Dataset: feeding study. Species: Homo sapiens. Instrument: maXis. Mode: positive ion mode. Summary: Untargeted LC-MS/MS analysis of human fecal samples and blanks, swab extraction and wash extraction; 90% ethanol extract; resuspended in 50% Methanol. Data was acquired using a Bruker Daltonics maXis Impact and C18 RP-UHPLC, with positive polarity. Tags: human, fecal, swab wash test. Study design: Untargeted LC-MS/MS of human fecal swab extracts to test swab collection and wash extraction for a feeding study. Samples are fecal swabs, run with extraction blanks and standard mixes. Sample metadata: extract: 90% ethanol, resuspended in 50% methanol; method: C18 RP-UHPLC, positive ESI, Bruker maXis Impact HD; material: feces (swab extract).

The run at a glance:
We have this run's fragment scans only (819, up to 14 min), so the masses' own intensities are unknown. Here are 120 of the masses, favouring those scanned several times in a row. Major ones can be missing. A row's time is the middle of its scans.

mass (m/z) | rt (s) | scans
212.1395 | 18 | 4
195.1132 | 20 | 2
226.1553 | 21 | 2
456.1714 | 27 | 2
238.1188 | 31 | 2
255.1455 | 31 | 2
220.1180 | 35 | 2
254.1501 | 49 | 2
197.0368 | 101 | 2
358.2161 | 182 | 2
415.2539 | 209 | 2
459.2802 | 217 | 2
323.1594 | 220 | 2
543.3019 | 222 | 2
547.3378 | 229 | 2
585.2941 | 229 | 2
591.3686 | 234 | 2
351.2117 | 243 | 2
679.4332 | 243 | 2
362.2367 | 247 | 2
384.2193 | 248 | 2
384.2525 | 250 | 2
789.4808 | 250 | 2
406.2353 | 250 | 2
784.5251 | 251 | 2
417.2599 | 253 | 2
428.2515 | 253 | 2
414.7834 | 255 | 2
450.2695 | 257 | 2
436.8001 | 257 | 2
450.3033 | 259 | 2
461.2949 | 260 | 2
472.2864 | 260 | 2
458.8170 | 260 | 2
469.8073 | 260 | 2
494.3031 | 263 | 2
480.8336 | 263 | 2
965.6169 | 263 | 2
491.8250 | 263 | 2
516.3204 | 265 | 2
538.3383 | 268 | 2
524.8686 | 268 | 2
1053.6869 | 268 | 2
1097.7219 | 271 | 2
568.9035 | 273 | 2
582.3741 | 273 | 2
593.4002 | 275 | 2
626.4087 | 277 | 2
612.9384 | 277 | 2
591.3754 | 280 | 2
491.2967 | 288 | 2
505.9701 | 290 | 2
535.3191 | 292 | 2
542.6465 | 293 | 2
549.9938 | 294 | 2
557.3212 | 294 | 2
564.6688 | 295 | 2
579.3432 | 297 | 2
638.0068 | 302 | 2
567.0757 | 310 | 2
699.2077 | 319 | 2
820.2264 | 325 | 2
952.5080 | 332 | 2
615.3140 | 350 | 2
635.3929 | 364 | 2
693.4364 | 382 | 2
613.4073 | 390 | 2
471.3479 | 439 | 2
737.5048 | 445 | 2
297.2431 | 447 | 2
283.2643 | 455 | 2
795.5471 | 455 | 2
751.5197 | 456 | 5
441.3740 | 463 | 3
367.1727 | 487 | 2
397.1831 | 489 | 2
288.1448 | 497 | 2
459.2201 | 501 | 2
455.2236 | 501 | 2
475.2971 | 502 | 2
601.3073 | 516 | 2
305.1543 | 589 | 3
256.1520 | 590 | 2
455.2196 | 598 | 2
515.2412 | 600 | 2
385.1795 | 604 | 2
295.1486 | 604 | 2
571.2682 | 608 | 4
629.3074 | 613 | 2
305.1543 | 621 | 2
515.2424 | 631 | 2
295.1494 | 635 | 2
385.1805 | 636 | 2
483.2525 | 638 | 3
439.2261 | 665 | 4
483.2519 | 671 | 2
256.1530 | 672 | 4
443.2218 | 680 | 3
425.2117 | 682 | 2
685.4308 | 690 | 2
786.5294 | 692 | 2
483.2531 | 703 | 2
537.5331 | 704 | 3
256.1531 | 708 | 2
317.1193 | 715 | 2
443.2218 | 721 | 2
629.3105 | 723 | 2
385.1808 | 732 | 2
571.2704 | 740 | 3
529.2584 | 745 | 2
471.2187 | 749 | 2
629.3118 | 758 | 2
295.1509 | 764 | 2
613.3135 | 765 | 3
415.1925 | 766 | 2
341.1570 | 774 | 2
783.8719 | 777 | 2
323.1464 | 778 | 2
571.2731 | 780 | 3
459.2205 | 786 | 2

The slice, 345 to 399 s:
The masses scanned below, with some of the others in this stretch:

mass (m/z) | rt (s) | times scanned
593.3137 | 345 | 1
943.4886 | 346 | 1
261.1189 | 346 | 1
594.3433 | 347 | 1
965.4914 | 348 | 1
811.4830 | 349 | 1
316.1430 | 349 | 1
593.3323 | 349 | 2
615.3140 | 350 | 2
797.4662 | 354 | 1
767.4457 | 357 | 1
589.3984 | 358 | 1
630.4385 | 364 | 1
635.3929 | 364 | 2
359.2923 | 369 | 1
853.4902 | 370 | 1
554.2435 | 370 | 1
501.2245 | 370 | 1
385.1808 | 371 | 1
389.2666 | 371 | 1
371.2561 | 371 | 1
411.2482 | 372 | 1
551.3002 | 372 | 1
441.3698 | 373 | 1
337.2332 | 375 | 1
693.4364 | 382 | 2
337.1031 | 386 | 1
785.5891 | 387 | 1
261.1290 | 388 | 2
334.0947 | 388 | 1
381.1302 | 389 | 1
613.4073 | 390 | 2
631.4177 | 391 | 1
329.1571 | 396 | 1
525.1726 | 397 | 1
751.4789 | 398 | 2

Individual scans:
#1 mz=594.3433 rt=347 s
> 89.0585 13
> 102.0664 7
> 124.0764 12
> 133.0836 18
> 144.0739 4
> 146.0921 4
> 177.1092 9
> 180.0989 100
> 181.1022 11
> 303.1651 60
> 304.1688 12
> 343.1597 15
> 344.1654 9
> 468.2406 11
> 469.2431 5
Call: Ion formula probably C33H45N4O6+. The selected precursor is its M+1 isotope peak.

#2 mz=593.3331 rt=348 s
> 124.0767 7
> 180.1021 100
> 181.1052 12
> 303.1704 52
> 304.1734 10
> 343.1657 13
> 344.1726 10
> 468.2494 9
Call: [M+H]+ of C33H44N4O6; best candidate, uncertain: Urobilinogen, CCC1=C(C)C(Cc2[nH]c(Cc3[nH]c(CC4NC(=O)C(C)=C4CC)c(C)c3CCC(=O)O)c(CCC(=O)O)c2C)NC1=O. Likely class: Tetrapyrroles and derivatives.
Assigned peaks: 124.0767: C7H10NO+ | 180.1021: C10H14NO2+ | 303.1704: C17H23N2O3+ | 343.1657: C19H23N2O4+
Structure candidates for C33H44N4O6 [M+H]+, most likely first: 65% Urobilinogen, CCC1=C(C)C(Cc2[nH]c(Cc3[nH]c(CC4NC(=O)C(C)=C4CC)c(C)c3CCC(=O)O)c(CCC(=O)O)c2C)NC1=O | 6% CCC1=C(C)C(Cc2[nH]c(Cc3[nH]c(CC4NC(=O)C(CC)=C4C)c(C)c3CCC(=O)O)c(CCC(=O)O)c2C)NC1=O | 29% something else

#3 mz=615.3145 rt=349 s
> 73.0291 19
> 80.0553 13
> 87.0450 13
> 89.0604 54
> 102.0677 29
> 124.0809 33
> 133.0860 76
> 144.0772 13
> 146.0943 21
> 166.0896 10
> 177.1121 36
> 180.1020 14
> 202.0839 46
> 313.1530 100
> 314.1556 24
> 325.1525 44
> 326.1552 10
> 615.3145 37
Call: Elutes with scan 2, and the two masses fit one molecule, C33H44N4O6, as [M+H]+ there and [M+Na]+ here. [M+Na]+ of C33H44N4O6; best candidate, uncertain: Urobilinogen, CCC1=C(C)C(Cc2[nH]c(Cc3[nH]c(CC4NC(=O)C(C)=C4CC)c(C)c3CCC(=O)O)c(CCC(=O)O)c2C)NC1=O. Likely class: Tetrapyrroles and derivatives.
Assigned peaks: 73.0291: C3H5O2+ | 87.0450: C4H7O2+ | 180.1020: C10H14NO2+ | 615.3145: C33H44N4NaO6+ precursor
Structure candidates for C33H44N4O6 [M+Na]+, most likely first: 54% Urobilinogen, CCC1=C(C)C(Cc2[nH]c(Cc3[nH]c(CC4NC(=O)C(C)=C4CC)c(C)c3CCC(=O)O)c(CCC(=O)O)c2C)NC1=O | 10% CCC1=C(C)C(Cc2[nH]c(Cc3[nH]c(CC4NC(=O)C(CC)=C4C)c(C)c3CCC(=O)O)c(CCC(=O)O)c2C)NC1=O | 36% something else

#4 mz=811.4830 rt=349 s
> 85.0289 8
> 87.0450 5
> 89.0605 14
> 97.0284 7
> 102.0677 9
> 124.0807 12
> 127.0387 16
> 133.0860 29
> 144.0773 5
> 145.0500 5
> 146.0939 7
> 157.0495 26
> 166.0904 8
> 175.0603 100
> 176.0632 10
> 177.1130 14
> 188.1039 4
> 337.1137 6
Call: Fragments with one fitting formula: 89.0605 C4H9O2+, 87.0450 C4H7O2+, 85.0289 C4H5O2+.

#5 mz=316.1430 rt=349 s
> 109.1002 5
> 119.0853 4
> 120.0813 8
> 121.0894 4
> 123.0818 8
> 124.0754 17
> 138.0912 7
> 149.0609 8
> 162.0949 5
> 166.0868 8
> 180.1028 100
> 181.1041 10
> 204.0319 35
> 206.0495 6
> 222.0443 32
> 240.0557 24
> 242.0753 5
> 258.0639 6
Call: Likely calcium adduct ion: CaC13H26NO5+.

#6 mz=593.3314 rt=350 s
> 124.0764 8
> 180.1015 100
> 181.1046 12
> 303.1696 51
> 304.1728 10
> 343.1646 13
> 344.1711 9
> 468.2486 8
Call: [M+H]+ of C33H44N4O6; best candidate, uncertain: Urobilinogen, CCC1=C(C)C(Cc2[nH]c(Cc3[nH]c(CC4NC(=O)C(C)=C4CC)c(C)c3CCC(=O)O)c(CCC(=O)O)c2C)NC1=O. Likely class: Tetrapyrroles and derivatives. A better scan would help confirm this.
Assigned peaks: 124.0764: C7H10NO+ | 180.1015: C10H14NO2+ | 468.2486: C26H34N3O5+
Structure candidates for C33H44N4O6 [M+H]+, most likely first: 59% Urobilinogen, CCC1=C(C)C(Cc2[nH]c(Cc3[nH]c(CC4NC(=O)C(C)=C4CC)c(C)c3CCC(=O)O)c(CCC(=O)O)c2C)NC1=O | 5% CCC1=C(C)C(Cc2[nH]c(Cc3[nH]c(CC4NC(=O)C(CC)=C4C)c(C)c3CCC(=O)O)c(CCC(=O)O)c2C)NC1=O | 36% something else

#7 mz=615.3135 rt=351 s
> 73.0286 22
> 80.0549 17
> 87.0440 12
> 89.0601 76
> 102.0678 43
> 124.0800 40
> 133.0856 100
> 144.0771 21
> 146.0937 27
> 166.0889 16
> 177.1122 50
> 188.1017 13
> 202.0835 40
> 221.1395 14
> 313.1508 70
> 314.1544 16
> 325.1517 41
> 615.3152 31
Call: Elutes with scan 2, and the two masses fit one molecule, C33H44N4O6, as [M+H]+ there and [M+Na]+ here. That would make the ion C33H44N4NaO6+.
Assigned peaks: 73.0286: C3H5O2+ | 87.0440: C4H7O2+ | 615.3152: C33H44N4NaO6+ precursor
Structure candidates for C33H44N4O6 [M+Na]+, most likely first: 43% Urobilinogen, CCC1=C(C)C(Cc2[nH]c(Cc3[nH]c(CC4NC(=O)C(C)=C4CC)c(C)c3CCC(=O)O)c(CCC(=O)O)c2C)NC1=O | 8% CCC1=C(C)C(Cc2[nH]c(Cc3[nH]c(CC4NC(=O)C(CC)=C4C)c(C)c3CCC(=O)O)c(CCC(=O)O)c2C)NC1=O | 49% something else

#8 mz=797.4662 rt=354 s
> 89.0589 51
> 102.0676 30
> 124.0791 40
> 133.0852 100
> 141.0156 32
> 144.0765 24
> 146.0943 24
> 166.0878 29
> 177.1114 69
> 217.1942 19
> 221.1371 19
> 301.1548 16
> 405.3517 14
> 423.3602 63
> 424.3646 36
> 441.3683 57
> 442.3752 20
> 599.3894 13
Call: Tentatively Soyasaponin III, CC1(C)CC(O)C2(C)CCC3(C)C(=CCC4C5(C)CCC(OC6OC(C(=O)O)C(O)C(O)C6OC6OC(CO)C(O)C(O)C6O)C(C)(CO)C5CCC43C)C2C1 or a related isomer (C42H68O14, [M+H]+). A better scan would help confirm this.
Assigned peaks: 89.0589: C4H9O2+ | 133.0852: C6H13O3+ | 177.1114: C8H17O4+ | 217.1942: C16H25+ | 221.1371: C10H21O5+ | 405.3517: C30H45+ | 423.3602: C30H47O+ | 599.3894: C36H55O7+

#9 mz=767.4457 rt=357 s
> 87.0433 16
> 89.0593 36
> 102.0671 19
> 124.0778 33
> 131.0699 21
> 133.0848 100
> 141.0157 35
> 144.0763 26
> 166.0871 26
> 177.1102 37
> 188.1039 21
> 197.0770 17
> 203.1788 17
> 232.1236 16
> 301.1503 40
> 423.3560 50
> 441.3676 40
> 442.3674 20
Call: Fragments with one fitting formula: 89.0593 C4H9O2+, 87.0433 C4H7O2+.

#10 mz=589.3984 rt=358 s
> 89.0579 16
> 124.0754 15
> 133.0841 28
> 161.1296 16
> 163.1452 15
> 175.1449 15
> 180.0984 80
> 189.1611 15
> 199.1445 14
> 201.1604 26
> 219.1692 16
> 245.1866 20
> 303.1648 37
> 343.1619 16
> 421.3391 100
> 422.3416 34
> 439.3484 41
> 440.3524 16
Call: No annotation.

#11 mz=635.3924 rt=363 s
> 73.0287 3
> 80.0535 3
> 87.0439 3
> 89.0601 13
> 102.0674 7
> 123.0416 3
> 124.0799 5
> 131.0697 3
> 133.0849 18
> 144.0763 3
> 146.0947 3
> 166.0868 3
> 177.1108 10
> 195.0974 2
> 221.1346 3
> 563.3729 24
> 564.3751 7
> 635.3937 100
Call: Fragments with one fitting formula: 89.0601 C4H9O2+, 87.0439 C4H7O2+, 73.0287 C3H5O2+.

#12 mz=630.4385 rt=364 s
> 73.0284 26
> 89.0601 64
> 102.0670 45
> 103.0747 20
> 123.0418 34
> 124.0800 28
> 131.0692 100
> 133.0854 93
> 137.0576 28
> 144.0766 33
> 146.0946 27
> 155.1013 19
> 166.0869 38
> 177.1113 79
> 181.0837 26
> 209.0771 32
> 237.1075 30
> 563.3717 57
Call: Fragments with one fitting formula: 89.0601 C4H9O2+, 73.0284 C3H5O2+.

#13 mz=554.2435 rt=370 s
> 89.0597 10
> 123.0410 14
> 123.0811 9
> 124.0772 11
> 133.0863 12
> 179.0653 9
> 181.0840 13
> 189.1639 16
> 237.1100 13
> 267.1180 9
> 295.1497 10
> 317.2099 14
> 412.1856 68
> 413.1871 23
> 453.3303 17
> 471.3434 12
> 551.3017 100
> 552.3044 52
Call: Fragments with one fitting formula: 124.0772 C7H10NO+, 89.0597 C4H9O2+.

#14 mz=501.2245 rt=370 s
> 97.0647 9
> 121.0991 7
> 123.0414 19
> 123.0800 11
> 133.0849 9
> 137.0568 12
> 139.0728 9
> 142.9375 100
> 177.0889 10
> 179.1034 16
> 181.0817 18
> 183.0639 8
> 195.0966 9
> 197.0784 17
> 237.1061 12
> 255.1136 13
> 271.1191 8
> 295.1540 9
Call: No annotation.

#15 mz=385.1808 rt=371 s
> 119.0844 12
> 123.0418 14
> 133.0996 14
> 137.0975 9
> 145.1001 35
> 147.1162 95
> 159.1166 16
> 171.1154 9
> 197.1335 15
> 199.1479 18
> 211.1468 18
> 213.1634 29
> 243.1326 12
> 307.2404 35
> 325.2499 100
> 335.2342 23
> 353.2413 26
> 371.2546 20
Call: No annotation.

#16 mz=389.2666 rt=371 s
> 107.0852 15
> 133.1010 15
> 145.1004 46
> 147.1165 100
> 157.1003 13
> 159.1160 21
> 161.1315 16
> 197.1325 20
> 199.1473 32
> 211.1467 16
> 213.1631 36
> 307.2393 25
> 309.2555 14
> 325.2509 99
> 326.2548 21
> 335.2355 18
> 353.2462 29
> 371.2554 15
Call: Ion formula probably C24H37O4+. A better scan would help confirm this.
Assigned peaks: 107.0852: C8H11+ | 133.1010: C10H13+ | 145.1004: C11H13+ | 147.1165: C11H15+ | 157.1003: C12H13+ | 159.1160: C12H15+ | 161.1315: C12H17+ | 197.1325: C15H17+ | 199.1473: C15H19+ | 211.1467: C16H19+ | 213.1631: C16H21+ | 307.2393: C23H31+ | 309.2555: C23H33+ (CH4O4 lost) | 325.2509: C23H33O+ (CH2O2 + H2O lost) | 335.2355: C24H31O+ (3 H2O lost) | 353.2462: C24H33O2+ (2 H2O lost) | 371.2554: C24H35O3+ (H2O lost)

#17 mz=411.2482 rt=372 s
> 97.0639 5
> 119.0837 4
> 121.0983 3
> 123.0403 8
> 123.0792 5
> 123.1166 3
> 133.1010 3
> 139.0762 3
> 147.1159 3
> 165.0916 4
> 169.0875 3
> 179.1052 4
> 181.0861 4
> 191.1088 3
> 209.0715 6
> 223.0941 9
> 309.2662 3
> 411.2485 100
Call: [M+Na]+ of C24H36O4; best candidate, uncertain: 3,12-Diketocholanic acid, CC(CCC(=O)O)C1CCC2C3CCC4CC(=O)CCC4(C)C3CC(=O)C12C. A better scan would help confirm this.
Assigned peaks: 123.0403: C5H8NaO2+ | 123.1166: C9H15+ | 133.1010: C10H13+ | 139.0762: C8H11O2+ | 165.0916: C10H13O2+ | 169.0875: C9H13O3+ | 181.0861: C10H13O3+ | 191.1088: C12H15O2+ | 223.0941: C10H16NaO4+ | 411.2485: C24H36NaO4+ precursor
Structure candidates for C24H36O4 [M+Na]+, most likely first: 52% 3,12-Diketocholanic acid, CC(CCC(=O)O)C1CCC2C3CCC4CC(=O)CCC4(C)C3CC(=O)C12C | 48% something else

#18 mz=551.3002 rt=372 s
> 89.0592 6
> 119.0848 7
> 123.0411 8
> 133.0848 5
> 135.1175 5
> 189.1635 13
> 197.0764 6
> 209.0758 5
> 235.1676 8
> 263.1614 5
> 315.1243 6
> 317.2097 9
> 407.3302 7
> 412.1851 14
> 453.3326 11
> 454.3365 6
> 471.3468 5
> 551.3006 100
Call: C30H47O7S+; most likely C30H46O7S as [M+H]+. No structure assigned. A better scan would help confirm this.
Assigned peaks: 119.0848: C9H11+ | 135.1175: C10H15+ | 189.1635: C14H21+ | 235.1676: C15H23O2+ | 317.2097: C20H29O3+ | 407.3302: C29H43O+ | 453.3326: C30H45O3+ (H2O4S lost) | 471.3468: C30H47O4+ (SO3 lost) | 551.3006: C30H47O7S+ precursor
Structure candidates for C30H46O7S [M+H]+, most likely first: 18% CC1(C(=O)O)CCC2(C)CCC3(C)C(=CC(=O)C4C5(C)CCC(OS(=O)(=O)O)C(C)(C)C5CCC43C)C2C1 (in silico) | 82% something else

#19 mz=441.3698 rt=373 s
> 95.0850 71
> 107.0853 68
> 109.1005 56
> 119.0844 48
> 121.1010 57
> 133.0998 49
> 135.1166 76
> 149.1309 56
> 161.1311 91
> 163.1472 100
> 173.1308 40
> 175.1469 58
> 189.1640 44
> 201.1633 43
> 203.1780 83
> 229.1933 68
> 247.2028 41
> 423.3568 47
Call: The ion is C30H49O2+. Likely class: Prenol lipids.
Assigned peaks: 95.0850: C7H11+ | 107.0853: C8H11+ | 109.1005: C8H13+ | 119.0844: C9H11+ | 121.1010: C9H13+ | 133.0998: C10H13+ | 135.1166: C10H15+ | 161.1311: C12H17+ | 163.1472: C12H19+ | 175.1469: C13H19+ | 189.1640: C14H21+ | 201.1633: C15H21+ | 203.1780: C15H23+ | 229.1933: C17H25+

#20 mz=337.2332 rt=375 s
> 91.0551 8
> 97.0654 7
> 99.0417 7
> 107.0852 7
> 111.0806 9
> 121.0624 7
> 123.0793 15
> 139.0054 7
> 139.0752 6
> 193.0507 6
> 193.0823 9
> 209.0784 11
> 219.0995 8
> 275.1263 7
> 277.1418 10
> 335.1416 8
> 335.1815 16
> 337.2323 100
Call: C18H34NaO4+; most likely C18H34O4 as [M+Na]+. No structure assigned. This ion alone may not settle the call.
Assigned peaks: 91.0551: C7H7+ | 97.0654: C6H9O+ | 99.0417: C3H8NaO2+ | 107.0852: C8H11+ | 111.0806: C7H11O+ | 121.0624: C6H10NaO+ | 139.0752: C8H11O2+ | 193.0823: C9H14NaO3+ | 209.0784: C9H14NaO4+ | 337.2323: C18H34NaO4+ precursor

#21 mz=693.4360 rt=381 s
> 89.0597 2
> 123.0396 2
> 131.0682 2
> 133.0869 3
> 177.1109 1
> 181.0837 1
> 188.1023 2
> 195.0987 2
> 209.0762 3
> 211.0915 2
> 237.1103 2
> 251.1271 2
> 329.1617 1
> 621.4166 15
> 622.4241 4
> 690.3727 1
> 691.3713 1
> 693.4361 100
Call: Fragments with one fitting formula: 89.0597 C4H9O2+.

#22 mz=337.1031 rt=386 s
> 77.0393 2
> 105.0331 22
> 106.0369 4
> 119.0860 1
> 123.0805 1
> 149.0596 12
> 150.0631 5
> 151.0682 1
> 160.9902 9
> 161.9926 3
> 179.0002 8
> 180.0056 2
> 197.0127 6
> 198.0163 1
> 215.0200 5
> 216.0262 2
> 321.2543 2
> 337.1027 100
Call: Likely Diethylene glycol dibenzoate, O=C(OCCOCCOC(=O)c1ccccc1)c1ccccc1 (C18H18O5, [M+Na]+). Likely class: Benzene and substituted derivatives.
Assigned peaks: 77.0393: C6H5+ phenyl | 105.0331: C7H5O+ benzoyl | 119.0860: C9H11+ | 123.0805: C8H11O+ | 149.0596: C9H9O2+ (*CCOC(=O)c1ccccc1) | 337.1027: C18H18NaO5+ precursor
Structure candidates for C18H18O5 [M+Na]+, most likely first: 86% Diethylene glycol dibenzoate, O=C(OCCOCCOC(=O)c1ccccc1)c1ccccc1 | 14% something else

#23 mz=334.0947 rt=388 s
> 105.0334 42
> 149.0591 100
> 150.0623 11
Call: Tentative formulas, best first: C15H17N3O4P+ 0.10.

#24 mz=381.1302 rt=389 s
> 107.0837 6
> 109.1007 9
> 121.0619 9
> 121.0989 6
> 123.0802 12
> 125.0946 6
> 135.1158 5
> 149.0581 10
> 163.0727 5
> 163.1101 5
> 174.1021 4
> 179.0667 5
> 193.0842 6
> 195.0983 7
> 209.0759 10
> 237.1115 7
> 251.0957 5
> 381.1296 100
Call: Ion formula probably C20H22NaO6+.
Assigned peaks: 121.0619: C6H10NaO+ | 123.0802: C8H11O+ | 125.0946: C6H14NaO+ | 149.0581: C7H10NaO2+ | 163.0727: C8H12NaO2+ | 163.1101: C9H16NaO+ | 179.0667: C8H12NaO3+ | 193.0842: C9H14NaO3+ | 195.0983: C9H16NaO3+ | 381.1296: C20H22NaO6+ precursor

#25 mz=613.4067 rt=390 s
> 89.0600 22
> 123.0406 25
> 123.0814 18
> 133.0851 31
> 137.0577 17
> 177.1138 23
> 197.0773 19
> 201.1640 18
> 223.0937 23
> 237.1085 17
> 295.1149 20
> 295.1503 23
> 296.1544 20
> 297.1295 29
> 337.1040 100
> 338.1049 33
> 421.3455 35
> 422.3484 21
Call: Fragments with one fitting formula: 89.0600 C4H9O2+.

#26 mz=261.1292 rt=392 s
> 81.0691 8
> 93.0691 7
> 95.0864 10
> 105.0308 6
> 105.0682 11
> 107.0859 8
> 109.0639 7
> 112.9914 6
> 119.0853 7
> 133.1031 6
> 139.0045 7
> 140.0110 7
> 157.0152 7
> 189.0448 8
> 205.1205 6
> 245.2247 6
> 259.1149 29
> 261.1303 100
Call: Fragments with one fitting formula: 95.0864 C7H11+.

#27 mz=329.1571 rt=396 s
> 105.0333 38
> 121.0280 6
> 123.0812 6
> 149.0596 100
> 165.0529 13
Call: Tentative formulas, best first: C14H26NaO7+ 0.11.

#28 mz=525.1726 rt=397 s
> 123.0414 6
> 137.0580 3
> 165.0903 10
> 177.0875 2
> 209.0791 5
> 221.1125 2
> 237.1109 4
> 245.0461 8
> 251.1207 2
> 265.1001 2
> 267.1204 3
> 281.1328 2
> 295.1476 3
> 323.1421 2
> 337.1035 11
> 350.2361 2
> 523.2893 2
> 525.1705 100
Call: Tentative formulas, best first: C23H29N2O12+ 0.15.

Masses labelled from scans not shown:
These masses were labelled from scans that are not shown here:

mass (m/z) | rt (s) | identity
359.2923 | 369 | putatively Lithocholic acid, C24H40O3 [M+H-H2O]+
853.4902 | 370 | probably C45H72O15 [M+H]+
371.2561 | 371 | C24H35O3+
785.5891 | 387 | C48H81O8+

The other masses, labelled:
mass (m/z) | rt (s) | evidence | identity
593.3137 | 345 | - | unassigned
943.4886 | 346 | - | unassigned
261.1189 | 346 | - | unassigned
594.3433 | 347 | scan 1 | perhaps an isotope peak of C33H45N4O6+
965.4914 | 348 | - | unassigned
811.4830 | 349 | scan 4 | unassigned
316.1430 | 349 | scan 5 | probably a calcium adduct ion
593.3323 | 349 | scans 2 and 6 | tentatively Urobilinogen, C33H44N4O6 [M+H]+
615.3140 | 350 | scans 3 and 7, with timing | probably [M+Na]+ of the molecule that gives 593.3323 (tentatively Urobilinogen)
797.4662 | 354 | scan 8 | tentatively Soyasaponin III or an isomer, C42H68O14 [M+H]+
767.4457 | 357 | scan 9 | unassigned
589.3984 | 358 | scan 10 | unassigned
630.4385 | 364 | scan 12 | unassigned
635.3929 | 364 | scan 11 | unassigned
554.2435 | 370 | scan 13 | unassigned
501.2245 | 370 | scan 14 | unassigned
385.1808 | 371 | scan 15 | unassigned
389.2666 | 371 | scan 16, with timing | probably [M+H]+ of the molecule that gives 411.2482 (tentatively 3,12-Diketocholanic acid)
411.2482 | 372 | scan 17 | tentatively 3,12-Diketocholanic acid, C24H36O4 [M+Na]+
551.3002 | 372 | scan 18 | probably C30H46O7S [M+H]+
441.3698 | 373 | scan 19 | C30H49O2+
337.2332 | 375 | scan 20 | probably C18H34O4 [M+Na]+
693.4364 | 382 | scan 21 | unassigned
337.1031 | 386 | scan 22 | likely Diethylene glycol dibenzoate, C18H18O5 [M+Na]+, usually a lab contaminant
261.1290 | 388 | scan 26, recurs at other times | unassigned (perhaps background, or a peak's tail)
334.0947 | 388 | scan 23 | unassigned
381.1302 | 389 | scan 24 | tentatively C20H22NaO6+
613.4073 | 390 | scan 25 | unassigned
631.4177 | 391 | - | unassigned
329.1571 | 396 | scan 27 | unassigned
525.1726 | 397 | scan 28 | unassigned
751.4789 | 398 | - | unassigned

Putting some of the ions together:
- At 349 s, 2 masses probably come from one molecule, tentatively Urobilinogen (C33H44N4O6): 593.3323 [M+H]+ and 615.3140 [M+Na]+.
- At 372 s, 2 masses probably come from one molecule, tentatively 3,12-Diketocholanic acid (C24H36O4): 411.2482 [M+Na]+ and 389.2666 [M+H]+.